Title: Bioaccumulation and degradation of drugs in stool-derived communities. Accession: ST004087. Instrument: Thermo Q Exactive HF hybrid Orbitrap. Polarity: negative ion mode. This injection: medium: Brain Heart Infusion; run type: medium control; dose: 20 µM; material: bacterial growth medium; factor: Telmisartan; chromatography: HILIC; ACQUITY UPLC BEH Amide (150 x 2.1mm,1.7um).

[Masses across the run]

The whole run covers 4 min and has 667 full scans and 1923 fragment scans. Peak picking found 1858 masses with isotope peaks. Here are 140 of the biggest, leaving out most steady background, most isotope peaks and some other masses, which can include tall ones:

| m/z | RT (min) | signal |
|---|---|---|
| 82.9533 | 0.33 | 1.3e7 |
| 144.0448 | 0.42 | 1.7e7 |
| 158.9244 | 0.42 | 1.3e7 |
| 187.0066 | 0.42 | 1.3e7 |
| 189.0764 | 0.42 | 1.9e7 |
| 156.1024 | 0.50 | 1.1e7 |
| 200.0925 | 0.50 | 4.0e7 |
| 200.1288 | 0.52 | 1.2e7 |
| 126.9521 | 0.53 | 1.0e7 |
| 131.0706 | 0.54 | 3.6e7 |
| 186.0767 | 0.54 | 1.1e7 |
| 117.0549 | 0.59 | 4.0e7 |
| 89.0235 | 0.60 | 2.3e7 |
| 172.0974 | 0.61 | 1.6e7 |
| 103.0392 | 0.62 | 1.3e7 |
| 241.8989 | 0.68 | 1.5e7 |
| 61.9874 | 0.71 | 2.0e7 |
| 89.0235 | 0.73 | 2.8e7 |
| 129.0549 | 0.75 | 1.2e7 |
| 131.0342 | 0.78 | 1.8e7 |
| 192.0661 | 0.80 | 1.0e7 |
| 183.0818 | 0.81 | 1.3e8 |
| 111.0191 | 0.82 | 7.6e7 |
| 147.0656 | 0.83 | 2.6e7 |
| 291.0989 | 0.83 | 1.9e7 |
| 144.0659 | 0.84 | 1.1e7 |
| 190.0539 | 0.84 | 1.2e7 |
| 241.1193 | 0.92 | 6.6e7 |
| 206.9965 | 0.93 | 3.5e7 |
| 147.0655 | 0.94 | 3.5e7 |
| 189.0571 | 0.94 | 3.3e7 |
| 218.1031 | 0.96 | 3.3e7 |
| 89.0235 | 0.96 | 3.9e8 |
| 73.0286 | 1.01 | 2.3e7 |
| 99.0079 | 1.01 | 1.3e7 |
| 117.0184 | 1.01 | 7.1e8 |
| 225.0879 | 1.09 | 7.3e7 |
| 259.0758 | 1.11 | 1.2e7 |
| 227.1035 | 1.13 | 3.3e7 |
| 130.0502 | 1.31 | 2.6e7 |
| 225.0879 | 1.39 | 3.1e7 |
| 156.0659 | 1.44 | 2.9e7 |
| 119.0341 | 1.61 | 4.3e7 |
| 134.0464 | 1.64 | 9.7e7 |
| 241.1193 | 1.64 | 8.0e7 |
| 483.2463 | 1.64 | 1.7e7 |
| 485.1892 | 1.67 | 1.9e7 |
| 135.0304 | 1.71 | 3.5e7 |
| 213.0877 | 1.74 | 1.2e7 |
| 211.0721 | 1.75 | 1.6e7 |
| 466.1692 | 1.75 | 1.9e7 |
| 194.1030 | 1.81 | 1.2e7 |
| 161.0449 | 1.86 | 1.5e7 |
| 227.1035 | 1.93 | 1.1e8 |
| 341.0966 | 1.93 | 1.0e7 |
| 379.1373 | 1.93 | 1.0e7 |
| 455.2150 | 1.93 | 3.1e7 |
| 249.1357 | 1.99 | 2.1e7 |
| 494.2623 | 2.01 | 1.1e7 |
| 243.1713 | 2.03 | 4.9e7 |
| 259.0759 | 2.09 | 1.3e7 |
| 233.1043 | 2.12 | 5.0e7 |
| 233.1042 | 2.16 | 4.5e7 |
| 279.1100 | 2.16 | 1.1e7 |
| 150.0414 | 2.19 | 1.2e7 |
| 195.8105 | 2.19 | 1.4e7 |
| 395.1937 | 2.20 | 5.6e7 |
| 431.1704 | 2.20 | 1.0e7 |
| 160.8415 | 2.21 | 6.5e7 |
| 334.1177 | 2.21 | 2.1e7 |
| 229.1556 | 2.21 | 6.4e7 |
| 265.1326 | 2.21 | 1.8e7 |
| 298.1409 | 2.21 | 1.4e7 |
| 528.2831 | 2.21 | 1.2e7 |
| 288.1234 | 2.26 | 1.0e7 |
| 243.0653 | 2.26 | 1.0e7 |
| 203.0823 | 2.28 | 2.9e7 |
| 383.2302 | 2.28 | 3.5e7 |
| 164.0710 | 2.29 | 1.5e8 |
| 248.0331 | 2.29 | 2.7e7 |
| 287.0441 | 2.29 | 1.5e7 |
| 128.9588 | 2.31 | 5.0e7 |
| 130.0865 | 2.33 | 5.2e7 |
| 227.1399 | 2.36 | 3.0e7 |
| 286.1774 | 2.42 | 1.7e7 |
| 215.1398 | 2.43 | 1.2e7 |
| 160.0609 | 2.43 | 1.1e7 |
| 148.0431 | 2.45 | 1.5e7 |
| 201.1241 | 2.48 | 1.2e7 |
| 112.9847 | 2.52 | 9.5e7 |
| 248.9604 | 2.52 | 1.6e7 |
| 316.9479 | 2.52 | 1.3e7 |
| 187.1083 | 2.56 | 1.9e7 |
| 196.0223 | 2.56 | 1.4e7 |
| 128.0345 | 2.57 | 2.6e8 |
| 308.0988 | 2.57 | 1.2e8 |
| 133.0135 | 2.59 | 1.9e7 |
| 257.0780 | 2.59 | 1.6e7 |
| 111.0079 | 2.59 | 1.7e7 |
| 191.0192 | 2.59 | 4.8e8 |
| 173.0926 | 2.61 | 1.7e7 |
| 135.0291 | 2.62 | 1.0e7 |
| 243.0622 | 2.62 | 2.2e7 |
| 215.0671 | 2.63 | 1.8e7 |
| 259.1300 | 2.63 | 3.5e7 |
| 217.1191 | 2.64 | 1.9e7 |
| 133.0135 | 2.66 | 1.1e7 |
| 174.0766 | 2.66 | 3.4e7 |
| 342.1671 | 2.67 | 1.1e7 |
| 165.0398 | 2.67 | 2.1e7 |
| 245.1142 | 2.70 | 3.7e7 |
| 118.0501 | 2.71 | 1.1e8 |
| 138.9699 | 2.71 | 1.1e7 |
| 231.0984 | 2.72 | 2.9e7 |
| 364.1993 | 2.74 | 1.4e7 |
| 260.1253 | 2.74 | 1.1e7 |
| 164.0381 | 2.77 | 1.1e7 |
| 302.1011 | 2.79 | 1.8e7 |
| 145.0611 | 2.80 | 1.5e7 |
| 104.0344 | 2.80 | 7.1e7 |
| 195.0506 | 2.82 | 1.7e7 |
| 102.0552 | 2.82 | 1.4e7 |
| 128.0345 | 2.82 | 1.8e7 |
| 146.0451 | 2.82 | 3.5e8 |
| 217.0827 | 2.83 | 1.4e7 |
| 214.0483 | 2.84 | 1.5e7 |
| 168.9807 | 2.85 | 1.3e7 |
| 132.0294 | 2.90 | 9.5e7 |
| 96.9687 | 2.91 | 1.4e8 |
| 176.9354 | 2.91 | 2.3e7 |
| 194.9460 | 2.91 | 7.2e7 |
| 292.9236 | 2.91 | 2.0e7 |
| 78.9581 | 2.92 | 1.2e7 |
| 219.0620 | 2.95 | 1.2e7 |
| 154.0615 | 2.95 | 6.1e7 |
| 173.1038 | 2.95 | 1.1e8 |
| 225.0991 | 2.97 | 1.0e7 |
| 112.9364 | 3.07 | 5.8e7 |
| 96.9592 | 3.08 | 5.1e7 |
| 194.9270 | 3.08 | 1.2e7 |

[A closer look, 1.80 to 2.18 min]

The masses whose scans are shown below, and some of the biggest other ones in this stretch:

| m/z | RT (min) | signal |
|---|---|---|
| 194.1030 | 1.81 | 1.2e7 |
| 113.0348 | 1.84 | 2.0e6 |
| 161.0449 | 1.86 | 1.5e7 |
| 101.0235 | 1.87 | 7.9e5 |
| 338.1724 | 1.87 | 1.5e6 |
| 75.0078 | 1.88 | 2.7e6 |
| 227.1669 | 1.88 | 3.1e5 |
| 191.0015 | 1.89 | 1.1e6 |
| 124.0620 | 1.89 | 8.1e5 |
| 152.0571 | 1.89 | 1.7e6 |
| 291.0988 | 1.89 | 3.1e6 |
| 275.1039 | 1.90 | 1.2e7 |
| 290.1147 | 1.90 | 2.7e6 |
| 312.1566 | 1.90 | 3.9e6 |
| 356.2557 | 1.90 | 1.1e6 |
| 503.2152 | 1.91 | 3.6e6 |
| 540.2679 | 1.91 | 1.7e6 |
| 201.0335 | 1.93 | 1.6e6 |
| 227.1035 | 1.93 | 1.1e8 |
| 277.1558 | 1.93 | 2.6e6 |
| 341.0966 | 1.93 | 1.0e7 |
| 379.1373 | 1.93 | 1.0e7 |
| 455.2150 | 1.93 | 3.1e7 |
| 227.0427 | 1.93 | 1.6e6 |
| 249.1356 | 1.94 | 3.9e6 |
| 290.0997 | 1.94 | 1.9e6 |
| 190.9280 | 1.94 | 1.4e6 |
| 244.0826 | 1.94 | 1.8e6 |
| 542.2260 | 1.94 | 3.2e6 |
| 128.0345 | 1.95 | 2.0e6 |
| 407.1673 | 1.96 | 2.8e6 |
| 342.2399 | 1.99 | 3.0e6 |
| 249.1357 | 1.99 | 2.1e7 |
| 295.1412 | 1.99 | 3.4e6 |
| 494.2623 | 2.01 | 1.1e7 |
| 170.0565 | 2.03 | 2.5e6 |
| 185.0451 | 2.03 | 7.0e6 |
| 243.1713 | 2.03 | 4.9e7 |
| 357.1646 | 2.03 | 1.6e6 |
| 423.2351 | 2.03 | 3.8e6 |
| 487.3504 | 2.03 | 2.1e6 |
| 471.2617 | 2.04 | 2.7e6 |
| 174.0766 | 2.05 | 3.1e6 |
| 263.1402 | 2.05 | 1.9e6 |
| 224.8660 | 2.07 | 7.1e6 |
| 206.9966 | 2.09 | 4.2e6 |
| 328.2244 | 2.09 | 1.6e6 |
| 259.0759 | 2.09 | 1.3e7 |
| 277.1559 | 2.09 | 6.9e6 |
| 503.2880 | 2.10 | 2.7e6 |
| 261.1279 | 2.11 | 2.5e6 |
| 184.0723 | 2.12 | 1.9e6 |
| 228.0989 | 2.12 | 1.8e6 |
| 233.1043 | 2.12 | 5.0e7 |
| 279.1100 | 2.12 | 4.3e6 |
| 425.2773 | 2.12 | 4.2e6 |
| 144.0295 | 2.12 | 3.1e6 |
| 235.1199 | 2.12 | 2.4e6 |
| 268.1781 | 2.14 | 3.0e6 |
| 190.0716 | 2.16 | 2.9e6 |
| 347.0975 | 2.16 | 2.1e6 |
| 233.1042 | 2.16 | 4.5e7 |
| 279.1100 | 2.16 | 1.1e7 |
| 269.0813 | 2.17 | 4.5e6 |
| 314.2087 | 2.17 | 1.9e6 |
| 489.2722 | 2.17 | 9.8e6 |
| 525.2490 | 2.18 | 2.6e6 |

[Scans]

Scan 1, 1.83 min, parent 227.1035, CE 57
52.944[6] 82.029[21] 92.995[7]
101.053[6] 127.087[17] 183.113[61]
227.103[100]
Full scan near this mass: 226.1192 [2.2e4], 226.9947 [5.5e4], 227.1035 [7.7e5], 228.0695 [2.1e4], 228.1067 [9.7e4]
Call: Composition C10H15N2O4-; not identified further. Class: Carboxylic acids and derivatives.
Assigned peaks: 227.103: precursor | 183.113: C9H15N2O2- (loss of CO2) | 127.087: C6H11N2O- | 82.029: C4H4NO-

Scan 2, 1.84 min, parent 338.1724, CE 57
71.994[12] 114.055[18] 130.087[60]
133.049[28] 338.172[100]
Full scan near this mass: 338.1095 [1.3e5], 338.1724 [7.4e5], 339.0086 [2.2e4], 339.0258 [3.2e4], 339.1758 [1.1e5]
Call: Ion C16H24N3O5-, likely [M-H]- of C16H25N3O5; structure open. A better scan would help confirm this.
Candidates for C16H25N3O5 [M-H]-, with the chance of each: CCC(C)C(NC(=O)C1CCCN1C(=O)C1CCC(=O)N1)C(=O)O (in silico), p=0.06 | CC(C)CC(NC(=O)C1CCCN1C(=O)C1CCC(=O)N1)C(=O)O (in silico), p=0.04 | none of these, p=0.90
Assigned peaks: 338.172: precursor | 133.049: C5H9O4- | 130.087: C6H12NO2- | 114.055: C5H8NO2-

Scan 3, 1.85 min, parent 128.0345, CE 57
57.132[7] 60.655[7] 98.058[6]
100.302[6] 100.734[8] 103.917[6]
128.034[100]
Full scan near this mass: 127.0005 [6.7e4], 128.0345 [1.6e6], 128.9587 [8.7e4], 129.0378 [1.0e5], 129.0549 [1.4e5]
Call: Composition C5H6NO3-; not identified further. A better scan would help confirm this.

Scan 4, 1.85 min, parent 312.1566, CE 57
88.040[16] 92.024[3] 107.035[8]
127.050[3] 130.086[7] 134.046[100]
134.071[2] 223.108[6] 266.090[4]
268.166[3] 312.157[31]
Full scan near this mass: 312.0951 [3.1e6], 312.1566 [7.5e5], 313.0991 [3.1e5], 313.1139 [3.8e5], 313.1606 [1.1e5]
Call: Ion C14H22N3O5-, likely [M-H]- of C14H23N3O5; structure open. A better scan would help confirm this. The spectrum may be mixed.
Candidates for C14H23N3O5 [M-H]-, with the chance of each: CCC(C)C(NC(=O)C1CCC(=O)N1)C(=O)NC(C)C(=O)O (in silico), p=0.09 | CC(C)CC(NC(=O)C1CCC(=O)N1)C(=O)NC(C)C(=O)O (in silico), p=0.04 | none of these, p=0.87
Assigned peaks: 312.157: precursor | 223.108: C11H15N2O3- (loss of C3H7NO2) | 134.046: C4H8NO4- | 130.086: C6H12NO2- | 107.035: C3H7O4- | 88.040: C3H6NO2-

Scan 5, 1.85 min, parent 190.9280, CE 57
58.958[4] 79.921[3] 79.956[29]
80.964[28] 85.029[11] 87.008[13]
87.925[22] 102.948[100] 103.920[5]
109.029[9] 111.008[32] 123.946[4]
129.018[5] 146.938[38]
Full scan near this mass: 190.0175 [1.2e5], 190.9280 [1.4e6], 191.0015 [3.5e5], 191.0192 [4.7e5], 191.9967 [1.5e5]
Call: Reads as inorganic or metal-containing ion.

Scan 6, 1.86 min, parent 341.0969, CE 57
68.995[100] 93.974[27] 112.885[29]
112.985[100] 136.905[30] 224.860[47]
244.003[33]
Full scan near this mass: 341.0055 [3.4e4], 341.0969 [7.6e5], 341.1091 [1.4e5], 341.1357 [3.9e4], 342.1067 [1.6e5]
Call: Comes out with scan 1, and the two masses fit one molecule, C10H16N2O4, as [M-H]- there and [M+CF3COO]- here. That would make the ion C12H16F3N2O6-.
Assigned peaks: 112.985: C2F3O2- | 68.995: CF3-

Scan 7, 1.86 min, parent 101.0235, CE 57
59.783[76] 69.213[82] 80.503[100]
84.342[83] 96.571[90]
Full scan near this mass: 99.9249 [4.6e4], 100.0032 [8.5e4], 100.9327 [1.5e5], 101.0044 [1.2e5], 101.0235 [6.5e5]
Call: Ion formula probably C4H5O3-. A better scan would help confirm this.

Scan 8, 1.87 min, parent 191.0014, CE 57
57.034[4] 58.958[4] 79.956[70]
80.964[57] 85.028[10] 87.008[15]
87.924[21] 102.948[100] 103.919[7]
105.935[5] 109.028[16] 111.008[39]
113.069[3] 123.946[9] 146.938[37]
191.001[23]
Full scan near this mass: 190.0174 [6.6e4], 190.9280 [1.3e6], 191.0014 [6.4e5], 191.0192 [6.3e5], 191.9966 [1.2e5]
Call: Ion formula probably C6H7O5S-. The spectrum may be mixed.
Assigned peaks: 191.001: precursor | 111.008: C5H3O3- (loss of CH4O2S) | 109.028: C6H5O2- (loss of H2O3S) | 87.008: C3H3O3- | 85.028: C4H5O2- | 80.964: HO3S- | 57.034: C3H5O-

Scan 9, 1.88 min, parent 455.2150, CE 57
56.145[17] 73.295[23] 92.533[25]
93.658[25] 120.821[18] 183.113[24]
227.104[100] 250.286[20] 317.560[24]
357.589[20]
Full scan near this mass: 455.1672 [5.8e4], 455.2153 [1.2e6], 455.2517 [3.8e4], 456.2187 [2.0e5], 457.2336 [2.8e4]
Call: Elutes with scan 1, and the two masses fit one molecule, C10H16N2O4, as [M-H]- there and [2M-H]- here. That would make the ion C20H31N4O8-.

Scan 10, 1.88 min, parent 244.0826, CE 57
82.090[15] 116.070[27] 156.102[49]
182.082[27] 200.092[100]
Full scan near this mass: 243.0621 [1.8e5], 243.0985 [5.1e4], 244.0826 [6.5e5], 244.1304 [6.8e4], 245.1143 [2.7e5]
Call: Ion C10H14NO6-, likely [M-H]- of C10H15NO6; structure open. Class: Carboxylic acids and derivatives.
Assigned peaks: 200.092: C9H14NO4- (loss of CO2) | 182.082: C9H12NO3- (loss of CH2O3) | 156.102: C8H14NO2- (loss of C2O4) | 116.070: C5H10NO2-

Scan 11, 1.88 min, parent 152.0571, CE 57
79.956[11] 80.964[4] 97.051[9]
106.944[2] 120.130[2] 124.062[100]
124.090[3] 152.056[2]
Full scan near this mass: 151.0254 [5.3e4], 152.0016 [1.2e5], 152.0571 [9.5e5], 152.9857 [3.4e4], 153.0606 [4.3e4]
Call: Ion formula probably C5H6N5O-.

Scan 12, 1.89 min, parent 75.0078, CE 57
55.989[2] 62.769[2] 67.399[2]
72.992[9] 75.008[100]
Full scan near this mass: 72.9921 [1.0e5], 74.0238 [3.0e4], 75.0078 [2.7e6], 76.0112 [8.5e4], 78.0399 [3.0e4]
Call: Composition C2H3O3-; not identified further. A better scan would help confirm this.

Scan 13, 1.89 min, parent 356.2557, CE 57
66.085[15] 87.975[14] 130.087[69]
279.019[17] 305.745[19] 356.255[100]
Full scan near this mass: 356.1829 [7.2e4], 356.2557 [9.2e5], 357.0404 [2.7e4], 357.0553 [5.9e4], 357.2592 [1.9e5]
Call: Tentatively Ile-Ile-Leu, CCC(C)C(N)C(=O)NC(C(=O)NC(CC(C)C)C(=O)O)C(C)CC or a related isomer (C18H35N3O4, [M-H]-). A better scan would help confirm this.
Assigned peaks: 356.255: precursor | 130.087: C6H12NO2-

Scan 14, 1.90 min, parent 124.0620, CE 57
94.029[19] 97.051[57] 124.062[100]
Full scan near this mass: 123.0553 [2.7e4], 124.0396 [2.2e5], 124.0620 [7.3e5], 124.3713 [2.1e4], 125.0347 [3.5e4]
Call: Elutes with scan 11, whose fragments include this mass, so it may be a piece formed before the scan. Without that clue: Ion formula probably C4H6N5-. A better scan would help confirm this.

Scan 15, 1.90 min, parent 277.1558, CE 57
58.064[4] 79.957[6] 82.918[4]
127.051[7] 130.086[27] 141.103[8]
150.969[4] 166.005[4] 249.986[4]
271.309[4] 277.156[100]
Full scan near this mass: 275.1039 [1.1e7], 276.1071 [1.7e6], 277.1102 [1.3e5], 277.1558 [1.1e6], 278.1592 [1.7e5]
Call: Tentatively H-Phe-Leu-OH, CC(C)CC(NC(=O)C(N)Cc1ccccc1)C(=O)O or a related isomer (C15H22N2O3, [M-H]-). Class: Carboxylic acids and derivatives. A better scan would help confirm this.
Candidates for C15H22N2O3 [M-H]-, with the chance of each: H-Phe-Leu-OH, CC(C)CC(NC(=O)C(N)Cc1ccccc1)C(=O)O, p=0.26 | Phenylalanylisoleucine, CCC(C)C(NC(=O)C(N)Cc1ccccc1)C(=O)O, p=0.18 | none of these, p=0.56
Assigned peaks: 277.156: precursor | 141.103: C7H13N2O- | 130.086: C6H12NO2- | 127.051: C5H7N2O2-

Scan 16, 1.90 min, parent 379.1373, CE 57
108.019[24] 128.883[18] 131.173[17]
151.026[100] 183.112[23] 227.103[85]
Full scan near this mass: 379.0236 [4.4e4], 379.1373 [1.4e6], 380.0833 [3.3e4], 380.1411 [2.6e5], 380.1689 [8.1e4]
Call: No confident formula. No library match.

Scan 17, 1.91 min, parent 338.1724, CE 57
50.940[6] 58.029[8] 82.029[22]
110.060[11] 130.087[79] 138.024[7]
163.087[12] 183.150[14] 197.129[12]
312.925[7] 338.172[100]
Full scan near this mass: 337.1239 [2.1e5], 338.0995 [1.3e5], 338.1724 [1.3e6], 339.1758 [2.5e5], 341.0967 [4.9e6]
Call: Ion C16H24N3O5-, likely [M-H]- of C16H25N3O5; structure open.
Candidates for C16H25N3O5 [M-H]-, with the chance of each: CCC(C)C(NC(=O)C1CCCN1C(=O)C1CCC(=O)N1)C(=O)O (in silico), p=0.08 | CC(C)CC(NC(=O)C1CCCN1C(=O)C1CCC(=O)N1)C(=O)O (in silico), p=0.04 | none of these, p=0.88
Assigned peaks: 338.172: precursor | 197.129: C10H17N2O2- | 183.150: C10H19N2O- | 163.087: C9H11N2O- | 130.087: C6H12NO2- | 110.060: C6H8NO- | 82.029: C4H4NO- | 58.029: C2H4NO-

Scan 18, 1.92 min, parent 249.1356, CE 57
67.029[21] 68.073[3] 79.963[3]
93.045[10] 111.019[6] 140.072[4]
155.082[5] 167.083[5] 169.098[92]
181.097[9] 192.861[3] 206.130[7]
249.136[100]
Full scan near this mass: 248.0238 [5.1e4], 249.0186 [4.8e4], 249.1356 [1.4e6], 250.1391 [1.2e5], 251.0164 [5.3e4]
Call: Composition C12H17N4O2-; not identified further. Class: Carboxylic acids and derivatives.
Assigned peaks: 249.136: precursor | 206.130: C11H16N3O- (loss of HNCO) | 181.097: C9H13N2O2- (loss of C3H4N2) | 169.098: C8H13N2O2- (loss of C4H4N2) | 167.083: C8H11N2O2- (loss of C4H6N2) | 155.082: C7H11N2O2- (loss of C5H6N2) | 140.072: C7H10NO2- | 111.019: C4H3N2O2- | 93.045: C5H5N2- | 67.029: C3H3N2-

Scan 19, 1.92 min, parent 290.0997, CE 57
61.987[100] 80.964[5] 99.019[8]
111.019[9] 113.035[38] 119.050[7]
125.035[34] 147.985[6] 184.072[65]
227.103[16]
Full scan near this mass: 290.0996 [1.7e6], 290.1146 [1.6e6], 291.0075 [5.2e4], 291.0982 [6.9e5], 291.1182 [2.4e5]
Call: Comes out with scan 1, and together they fit one molecule, C10H16N2O4, as [M-H]- there and [M+NO3]- here. From this scan alone: Formula candidates: C10H16N3O7- 0.53. Assuming C10H16N3O7-: fragment formulas: 184.072 C7H10N3O3-, 125.035 C5H5N2O2-, 119.050 C8H7O-, 113.035 C4H5N2O2-, 111.019 C4H3N2O2-, 99.019 C3H3N2O2-. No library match.

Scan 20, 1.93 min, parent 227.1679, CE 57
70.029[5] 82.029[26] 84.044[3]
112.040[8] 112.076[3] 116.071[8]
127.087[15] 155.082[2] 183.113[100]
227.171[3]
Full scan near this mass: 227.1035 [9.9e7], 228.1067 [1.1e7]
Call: No confident formula. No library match. The spectrum may be mixed.

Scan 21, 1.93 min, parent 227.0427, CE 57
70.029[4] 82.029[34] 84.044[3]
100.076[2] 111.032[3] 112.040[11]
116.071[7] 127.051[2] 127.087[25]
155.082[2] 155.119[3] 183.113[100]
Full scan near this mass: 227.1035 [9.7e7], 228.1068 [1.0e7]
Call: Composition C7H7N4O5-; not identified further. This ion alone may not settle the call. The spectrum may be mixed.

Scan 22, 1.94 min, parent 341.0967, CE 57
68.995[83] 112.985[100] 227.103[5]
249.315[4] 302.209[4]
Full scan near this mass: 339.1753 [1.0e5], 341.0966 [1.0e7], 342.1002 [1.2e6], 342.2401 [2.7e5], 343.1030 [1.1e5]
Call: Elutes with scan 1, and together they fit one molecule, C10H16N2O4, as [M-H]- there and [M+CF3COO]- here. Tentatively Pyroglutamylvaline, CC(C)C(NC(=O)C1CCC(=O)N1)C(=O)O or a related isomer (C10H16N2O4, [M+CF3COO]-). Class: Carboxylic acids and derivatives. This ion alone may not settle the call.
Assigned peaks: 112.985: C2F3O2- | 68.995: CF3-

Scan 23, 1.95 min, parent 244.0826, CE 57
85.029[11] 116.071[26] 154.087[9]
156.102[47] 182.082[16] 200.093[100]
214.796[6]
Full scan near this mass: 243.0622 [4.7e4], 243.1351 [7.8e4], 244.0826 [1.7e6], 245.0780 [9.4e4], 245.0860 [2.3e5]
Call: Ion C10H14NO6-, likely [M-H]- of C10H15NO6; structure open. Class: Carboxylic acids and derivatives.
Assigned peaks: 200.093: C9H14NO4- (loss of CO2) | 182.082: C9H12NO3- (loss of CH2O3) | 156.102: C8H14NO2- (loss of C2O4) | 154.087: C8H12NO2- (loss of C2H2O4) | 116.071: C5H10NO2- | 85.029: C4H5O2-

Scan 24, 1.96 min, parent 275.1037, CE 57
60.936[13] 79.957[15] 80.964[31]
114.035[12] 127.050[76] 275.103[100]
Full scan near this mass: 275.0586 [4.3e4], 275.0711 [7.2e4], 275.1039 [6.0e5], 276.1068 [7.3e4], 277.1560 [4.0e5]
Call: Ion formula probably C14H15N2O4-.
Assigned peaks: 275.103: precursor | 127.050: C5H7N2O2-

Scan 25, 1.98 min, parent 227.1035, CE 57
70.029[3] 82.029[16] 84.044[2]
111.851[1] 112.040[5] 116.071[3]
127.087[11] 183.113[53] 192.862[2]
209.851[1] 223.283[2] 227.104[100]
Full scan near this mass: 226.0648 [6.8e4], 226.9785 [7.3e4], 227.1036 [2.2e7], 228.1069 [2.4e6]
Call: Elutes with scan 22, and together they fit one molecule, C10H16N2O4, as [M+CF3COO]- there and [M-H]- here. That would make the ion C10H15N2O4-.
Assigned peaks: 227.104: precursor | 183.113: C9H15N2O2- (loss of CO2) | 127.087: C6H11N2O- | 116.071: C5H10NO2- | 112.040: C5H6NO2- | 82.029: C4H4NO- | 70.029: C3H4NO-

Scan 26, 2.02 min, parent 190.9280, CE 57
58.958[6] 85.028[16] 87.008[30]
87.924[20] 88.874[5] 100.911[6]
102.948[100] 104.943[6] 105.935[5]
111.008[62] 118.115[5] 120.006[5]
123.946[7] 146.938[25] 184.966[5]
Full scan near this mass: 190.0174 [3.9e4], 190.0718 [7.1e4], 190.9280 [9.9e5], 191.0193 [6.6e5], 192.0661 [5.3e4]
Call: Reads as inorganic or metal-containing ion.

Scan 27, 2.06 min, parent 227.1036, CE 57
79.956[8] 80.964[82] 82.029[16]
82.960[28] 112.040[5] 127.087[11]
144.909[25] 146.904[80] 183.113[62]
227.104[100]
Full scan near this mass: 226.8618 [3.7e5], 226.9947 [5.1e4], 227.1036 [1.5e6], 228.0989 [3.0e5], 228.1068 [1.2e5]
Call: Appears at about the same time as scan 22, and the two masses fit one molecule, C10H16N2O4, as [M+CF3COO]- there and [M-H]- here. That would make the ion C10H15N2O4-.

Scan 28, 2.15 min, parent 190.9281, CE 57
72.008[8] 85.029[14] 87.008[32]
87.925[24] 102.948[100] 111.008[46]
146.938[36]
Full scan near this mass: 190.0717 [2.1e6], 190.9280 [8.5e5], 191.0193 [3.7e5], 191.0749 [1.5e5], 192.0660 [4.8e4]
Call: Reads as inorganic or metal-containing ion.

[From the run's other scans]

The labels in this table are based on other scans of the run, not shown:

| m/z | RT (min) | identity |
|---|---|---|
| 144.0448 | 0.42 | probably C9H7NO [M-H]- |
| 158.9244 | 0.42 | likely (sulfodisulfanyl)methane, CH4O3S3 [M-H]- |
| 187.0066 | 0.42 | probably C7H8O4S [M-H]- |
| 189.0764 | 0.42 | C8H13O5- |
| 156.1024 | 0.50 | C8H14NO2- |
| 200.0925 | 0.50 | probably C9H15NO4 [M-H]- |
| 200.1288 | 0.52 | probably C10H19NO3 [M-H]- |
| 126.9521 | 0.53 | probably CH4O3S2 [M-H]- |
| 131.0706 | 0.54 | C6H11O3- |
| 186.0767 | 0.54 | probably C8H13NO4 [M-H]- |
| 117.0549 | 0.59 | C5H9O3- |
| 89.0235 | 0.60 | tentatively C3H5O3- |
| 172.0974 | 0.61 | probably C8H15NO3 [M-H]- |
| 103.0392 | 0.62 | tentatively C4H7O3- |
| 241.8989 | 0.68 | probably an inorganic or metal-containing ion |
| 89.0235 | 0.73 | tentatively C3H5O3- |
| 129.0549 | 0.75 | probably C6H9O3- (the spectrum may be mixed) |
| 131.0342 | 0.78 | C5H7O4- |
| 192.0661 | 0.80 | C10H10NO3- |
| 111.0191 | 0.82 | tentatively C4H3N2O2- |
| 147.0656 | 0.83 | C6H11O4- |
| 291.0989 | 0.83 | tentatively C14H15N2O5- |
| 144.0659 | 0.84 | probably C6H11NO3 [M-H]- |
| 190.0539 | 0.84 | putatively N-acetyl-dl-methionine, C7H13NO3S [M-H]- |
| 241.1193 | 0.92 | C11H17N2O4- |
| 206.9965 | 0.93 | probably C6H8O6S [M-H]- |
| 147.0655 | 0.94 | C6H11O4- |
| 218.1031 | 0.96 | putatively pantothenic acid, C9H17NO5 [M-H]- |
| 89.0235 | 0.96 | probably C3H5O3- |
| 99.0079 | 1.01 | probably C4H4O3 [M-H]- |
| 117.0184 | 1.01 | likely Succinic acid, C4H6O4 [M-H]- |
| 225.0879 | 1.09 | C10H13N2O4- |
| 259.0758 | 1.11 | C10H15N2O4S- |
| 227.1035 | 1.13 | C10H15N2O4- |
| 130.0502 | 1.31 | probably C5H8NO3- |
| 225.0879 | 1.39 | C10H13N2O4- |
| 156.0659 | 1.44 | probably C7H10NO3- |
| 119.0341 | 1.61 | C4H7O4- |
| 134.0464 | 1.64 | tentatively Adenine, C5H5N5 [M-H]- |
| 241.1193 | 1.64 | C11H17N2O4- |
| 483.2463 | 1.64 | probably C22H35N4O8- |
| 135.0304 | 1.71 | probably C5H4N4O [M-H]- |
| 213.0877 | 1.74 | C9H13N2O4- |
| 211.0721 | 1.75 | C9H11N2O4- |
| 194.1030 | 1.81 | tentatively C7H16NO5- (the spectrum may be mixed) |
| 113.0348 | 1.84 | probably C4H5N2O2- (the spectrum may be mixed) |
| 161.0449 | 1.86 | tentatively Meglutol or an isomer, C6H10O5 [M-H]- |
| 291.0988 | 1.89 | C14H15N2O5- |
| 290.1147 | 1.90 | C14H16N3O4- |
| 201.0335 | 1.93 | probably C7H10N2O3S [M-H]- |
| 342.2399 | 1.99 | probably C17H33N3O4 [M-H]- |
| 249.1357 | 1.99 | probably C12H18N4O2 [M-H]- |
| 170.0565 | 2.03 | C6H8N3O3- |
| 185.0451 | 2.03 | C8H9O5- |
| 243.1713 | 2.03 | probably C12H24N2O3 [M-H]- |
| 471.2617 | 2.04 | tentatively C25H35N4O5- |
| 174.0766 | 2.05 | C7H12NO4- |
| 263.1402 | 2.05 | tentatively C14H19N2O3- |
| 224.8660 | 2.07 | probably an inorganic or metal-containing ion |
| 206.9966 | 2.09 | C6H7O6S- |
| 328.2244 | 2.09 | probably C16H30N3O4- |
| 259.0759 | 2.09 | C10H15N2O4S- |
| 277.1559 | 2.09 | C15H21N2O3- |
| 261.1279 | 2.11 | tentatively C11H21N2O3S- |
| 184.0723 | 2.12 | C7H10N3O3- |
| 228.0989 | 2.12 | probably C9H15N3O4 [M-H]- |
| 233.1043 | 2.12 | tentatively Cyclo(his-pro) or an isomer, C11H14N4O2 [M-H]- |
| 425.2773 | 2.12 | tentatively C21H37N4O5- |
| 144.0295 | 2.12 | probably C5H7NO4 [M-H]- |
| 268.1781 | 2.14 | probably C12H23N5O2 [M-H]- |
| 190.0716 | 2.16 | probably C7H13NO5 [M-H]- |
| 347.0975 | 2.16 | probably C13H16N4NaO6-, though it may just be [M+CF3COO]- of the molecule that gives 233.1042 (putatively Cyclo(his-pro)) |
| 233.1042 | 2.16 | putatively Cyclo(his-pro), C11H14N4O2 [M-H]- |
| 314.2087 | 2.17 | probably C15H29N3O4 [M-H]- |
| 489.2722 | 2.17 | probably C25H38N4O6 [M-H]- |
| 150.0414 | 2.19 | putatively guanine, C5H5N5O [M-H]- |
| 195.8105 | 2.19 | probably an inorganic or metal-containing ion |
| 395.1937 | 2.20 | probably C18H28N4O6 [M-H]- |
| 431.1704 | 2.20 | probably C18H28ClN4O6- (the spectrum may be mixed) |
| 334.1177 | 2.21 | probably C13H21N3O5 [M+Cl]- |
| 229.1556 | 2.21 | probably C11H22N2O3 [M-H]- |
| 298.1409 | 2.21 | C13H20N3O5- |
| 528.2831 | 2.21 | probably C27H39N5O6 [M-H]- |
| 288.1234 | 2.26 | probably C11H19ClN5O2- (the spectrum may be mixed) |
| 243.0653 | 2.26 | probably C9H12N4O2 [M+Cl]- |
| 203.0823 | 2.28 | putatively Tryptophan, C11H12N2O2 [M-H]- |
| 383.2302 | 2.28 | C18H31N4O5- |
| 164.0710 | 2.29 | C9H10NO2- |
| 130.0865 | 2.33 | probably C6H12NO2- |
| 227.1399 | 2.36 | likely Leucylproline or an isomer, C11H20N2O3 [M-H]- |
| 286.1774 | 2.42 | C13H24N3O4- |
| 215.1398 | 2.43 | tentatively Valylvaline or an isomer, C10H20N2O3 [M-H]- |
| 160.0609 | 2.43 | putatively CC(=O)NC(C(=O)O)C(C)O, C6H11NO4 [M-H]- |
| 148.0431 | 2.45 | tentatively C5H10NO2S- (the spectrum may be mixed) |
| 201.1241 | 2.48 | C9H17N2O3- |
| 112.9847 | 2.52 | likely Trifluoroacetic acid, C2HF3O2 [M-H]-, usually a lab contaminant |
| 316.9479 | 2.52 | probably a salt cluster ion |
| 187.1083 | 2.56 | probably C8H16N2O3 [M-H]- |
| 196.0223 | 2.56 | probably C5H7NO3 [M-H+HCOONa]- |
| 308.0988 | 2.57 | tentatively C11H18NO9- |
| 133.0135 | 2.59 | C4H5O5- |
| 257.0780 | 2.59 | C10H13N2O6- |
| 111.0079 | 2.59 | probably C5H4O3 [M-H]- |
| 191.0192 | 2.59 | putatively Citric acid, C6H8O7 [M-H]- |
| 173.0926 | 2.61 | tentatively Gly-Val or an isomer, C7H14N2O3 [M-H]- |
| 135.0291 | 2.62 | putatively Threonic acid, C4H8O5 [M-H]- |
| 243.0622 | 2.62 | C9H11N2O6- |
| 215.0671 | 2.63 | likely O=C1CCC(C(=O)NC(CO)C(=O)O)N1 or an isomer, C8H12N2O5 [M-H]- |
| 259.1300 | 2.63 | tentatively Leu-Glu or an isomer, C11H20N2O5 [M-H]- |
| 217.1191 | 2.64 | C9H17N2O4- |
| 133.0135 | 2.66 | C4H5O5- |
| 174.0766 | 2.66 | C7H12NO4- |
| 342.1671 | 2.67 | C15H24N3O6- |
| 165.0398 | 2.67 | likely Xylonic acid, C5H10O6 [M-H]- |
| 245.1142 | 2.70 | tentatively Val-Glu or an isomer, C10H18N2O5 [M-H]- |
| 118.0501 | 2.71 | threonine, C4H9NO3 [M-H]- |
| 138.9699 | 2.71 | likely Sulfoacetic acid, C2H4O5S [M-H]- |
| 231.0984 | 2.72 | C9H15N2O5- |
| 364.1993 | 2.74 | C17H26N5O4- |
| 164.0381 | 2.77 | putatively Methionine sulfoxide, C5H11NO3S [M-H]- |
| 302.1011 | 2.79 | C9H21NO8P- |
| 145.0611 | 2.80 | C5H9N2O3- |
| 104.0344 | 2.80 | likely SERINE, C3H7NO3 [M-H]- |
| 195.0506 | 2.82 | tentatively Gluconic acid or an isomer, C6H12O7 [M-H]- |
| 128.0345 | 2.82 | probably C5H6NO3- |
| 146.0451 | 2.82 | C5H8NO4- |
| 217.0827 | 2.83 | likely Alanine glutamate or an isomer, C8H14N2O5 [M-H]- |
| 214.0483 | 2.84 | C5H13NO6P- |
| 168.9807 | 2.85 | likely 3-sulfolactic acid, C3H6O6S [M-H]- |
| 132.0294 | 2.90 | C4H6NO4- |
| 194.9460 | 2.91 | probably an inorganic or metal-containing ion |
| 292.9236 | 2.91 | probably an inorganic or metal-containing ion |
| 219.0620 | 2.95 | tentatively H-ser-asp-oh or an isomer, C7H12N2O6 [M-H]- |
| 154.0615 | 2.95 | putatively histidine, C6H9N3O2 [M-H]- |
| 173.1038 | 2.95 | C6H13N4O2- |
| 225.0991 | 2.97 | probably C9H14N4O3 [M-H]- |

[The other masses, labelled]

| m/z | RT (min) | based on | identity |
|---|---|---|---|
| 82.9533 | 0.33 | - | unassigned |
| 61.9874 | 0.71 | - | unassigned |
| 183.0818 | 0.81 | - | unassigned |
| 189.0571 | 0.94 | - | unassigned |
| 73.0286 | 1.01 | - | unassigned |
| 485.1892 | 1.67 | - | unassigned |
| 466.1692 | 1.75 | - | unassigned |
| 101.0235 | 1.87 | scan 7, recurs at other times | tentatively C4H5O3- (perhaps background, or a peak's tail) |
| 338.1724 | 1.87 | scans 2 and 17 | probably C16H25N3O5 [M-H]- |
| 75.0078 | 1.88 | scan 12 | probably C2H3O3- |
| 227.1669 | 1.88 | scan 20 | unassigned |
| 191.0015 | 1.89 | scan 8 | tentatively C6H7O5S- (the spectrum may be mixed) |
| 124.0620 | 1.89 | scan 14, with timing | C4H6N5-, probably an in-source fragment of the molecule that gives 152.0571 (tentatively C5H6N5O-) |
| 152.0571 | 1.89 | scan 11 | tentatively C5H6N5O- |
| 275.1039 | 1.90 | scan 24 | tentatively C14H15N2O4- |
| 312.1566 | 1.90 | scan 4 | probably C14H23N3O5 [M-H]- (the spectrum may be mixed) |
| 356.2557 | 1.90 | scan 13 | tentatively Ile-Ile-Leu or an isomer, C18H35N3O4 [M-H]- |
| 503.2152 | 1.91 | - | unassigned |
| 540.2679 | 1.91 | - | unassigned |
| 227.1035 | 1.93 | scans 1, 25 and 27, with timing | probably [M-H]- of the molecule that gives 341.0966 (tentatively Pyroglutamylvaline or an isomer) |
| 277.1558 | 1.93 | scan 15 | tentatively H-Phe-Leu-OH or an isomer, C15H22N2O3 [M-H]- |
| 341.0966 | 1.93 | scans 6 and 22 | tentatively Pyroglutamylvaline or an isomer, C10H16N2O4 [M+CF3COO]- |
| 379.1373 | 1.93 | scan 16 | unassigned |
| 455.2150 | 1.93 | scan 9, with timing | probably [2M-H]- of the molecule that gives 341.0966 (tentatively Pyroglutamylvaline or an isomer) |
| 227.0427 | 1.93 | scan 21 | probably C7H7N4O5- (the spectrum may be mixed) |
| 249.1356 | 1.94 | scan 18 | C12H17N4O2- |
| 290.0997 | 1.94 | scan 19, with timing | probably [M+NO3]- of the molecule that gives 341.0966 (tentatively Pyroglutamylvaline or an isomer) |
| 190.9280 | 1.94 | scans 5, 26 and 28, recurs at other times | probably an inorganic or metal-containing ion (perhaps background, or a peak's tail) |
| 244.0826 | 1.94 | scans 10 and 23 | probably C10H15NO6 [M-H]- |
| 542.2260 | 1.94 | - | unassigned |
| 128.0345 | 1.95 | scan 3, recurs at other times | probably C5H6NO3- (perhaps background, or a peak's tail) |
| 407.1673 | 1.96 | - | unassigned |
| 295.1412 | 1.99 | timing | probably [M+HCOO]- of the molecule that gives 249.1357 (C12H18N4O2) |
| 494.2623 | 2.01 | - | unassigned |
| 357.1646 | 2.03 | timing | probably [M+CF3COO]- of the molecule that gives 243.1713 (C12H24N2O3) |
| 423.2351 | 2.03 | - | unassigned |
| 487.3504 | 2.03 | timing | probably [2M-H]- of the molecule that gives 243.1713 (C12H24N2O3) |
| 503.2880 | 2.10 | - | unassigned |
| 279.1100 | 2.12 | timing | probably [M+HCOO]- of the molecule that gives 233.1043 (tentatively Cyclo(his-pro) or an isomer) |
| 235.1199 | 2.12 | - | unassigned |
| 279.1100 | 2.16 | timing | probably [M+HCOO]- of the molecule that gives 233.1042 (putatively Cyclo(his-pro)) |
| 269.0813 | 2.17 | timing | probably [M+Cl]- of the molecule that gives 233.1042 (putatively Cyclo(his-pro)) |
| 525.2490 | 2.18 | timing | probably [M+Cl]- of the molecule that gives 489.2722 (C25H38N4O6) |
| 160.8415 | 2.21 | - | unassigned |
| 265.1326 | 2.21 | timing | probably [M+Cl]- of the molecule that gives 229.1556 (C11H22N2O3) |
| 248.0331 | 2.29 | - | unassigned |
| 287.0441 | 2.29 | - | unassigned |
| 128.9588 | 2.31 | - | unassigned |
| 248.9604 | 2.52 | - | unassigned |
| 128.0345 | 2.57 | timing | probably [M-H]- of the molecule that gives 196.0223 (C5H7NO3) |
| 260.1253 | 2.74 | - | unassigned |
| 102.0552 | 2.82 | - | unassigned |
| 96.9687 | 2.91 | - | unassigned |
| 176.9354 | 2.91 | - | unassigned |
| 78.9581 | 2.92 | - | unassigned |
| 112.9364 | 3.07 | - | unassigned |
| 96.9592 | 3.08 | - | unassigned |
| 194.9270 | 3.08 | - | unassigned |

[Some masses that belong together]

- At 1.93 min, 4 masses probably come from one molecule, tentatively Pyroglutamylvaline or an isomer (C10H16N2O4): 341.0966 [M+CF3COO]-, 227.1035 [M-H]-, 290.0997 [M+NO3]- and 455.2150 [2M-H]-.
- At 1.99 min, 2 masses probably come from one molecule, C12H18N4O2: 249.1357 [M-H]- and 295.1412 [M+HCOO]-.
- At 2.03 min, 3 masses probably come from one molecule, C12H24N2O3: 243.1713 [M-H]-, 357.1646 [M+CF3COO]- and 487.3504 [2M-H]-.
- At 2.12 min, 2 masses probably come from one molecule, tentatively Cyclo(his-pro) or an isomer (C11H14N4O2): 233.1043 [M-H]- and 279.1100 [M+HCOO]-.
- At 2.16 min, 3 masses probably come from one molecule, putatively Cyclo(his-pro) (C11H14N4O2): 233.1042 [M-H]-, 279.1100 [M+HCOO]- and 269.0813 [M+Cl]-.
- At 2.17 min, 2 masses probably come from one molecule, C25H38N4O6: 489.2722 [M-H]- and 525.2490 [M+Cl]-.
- At 2.21 min, 2 masses probably come from one molecule, C11H22N2O3: 229.1556 [M-H]- and 265.1326 [M+Cl]-.
- At 2.56 min, 2 masses probably come from one molecule, C5H7NO3: 196.0223 [M-H+HCOONa]- and 128.0345 [M-H]-.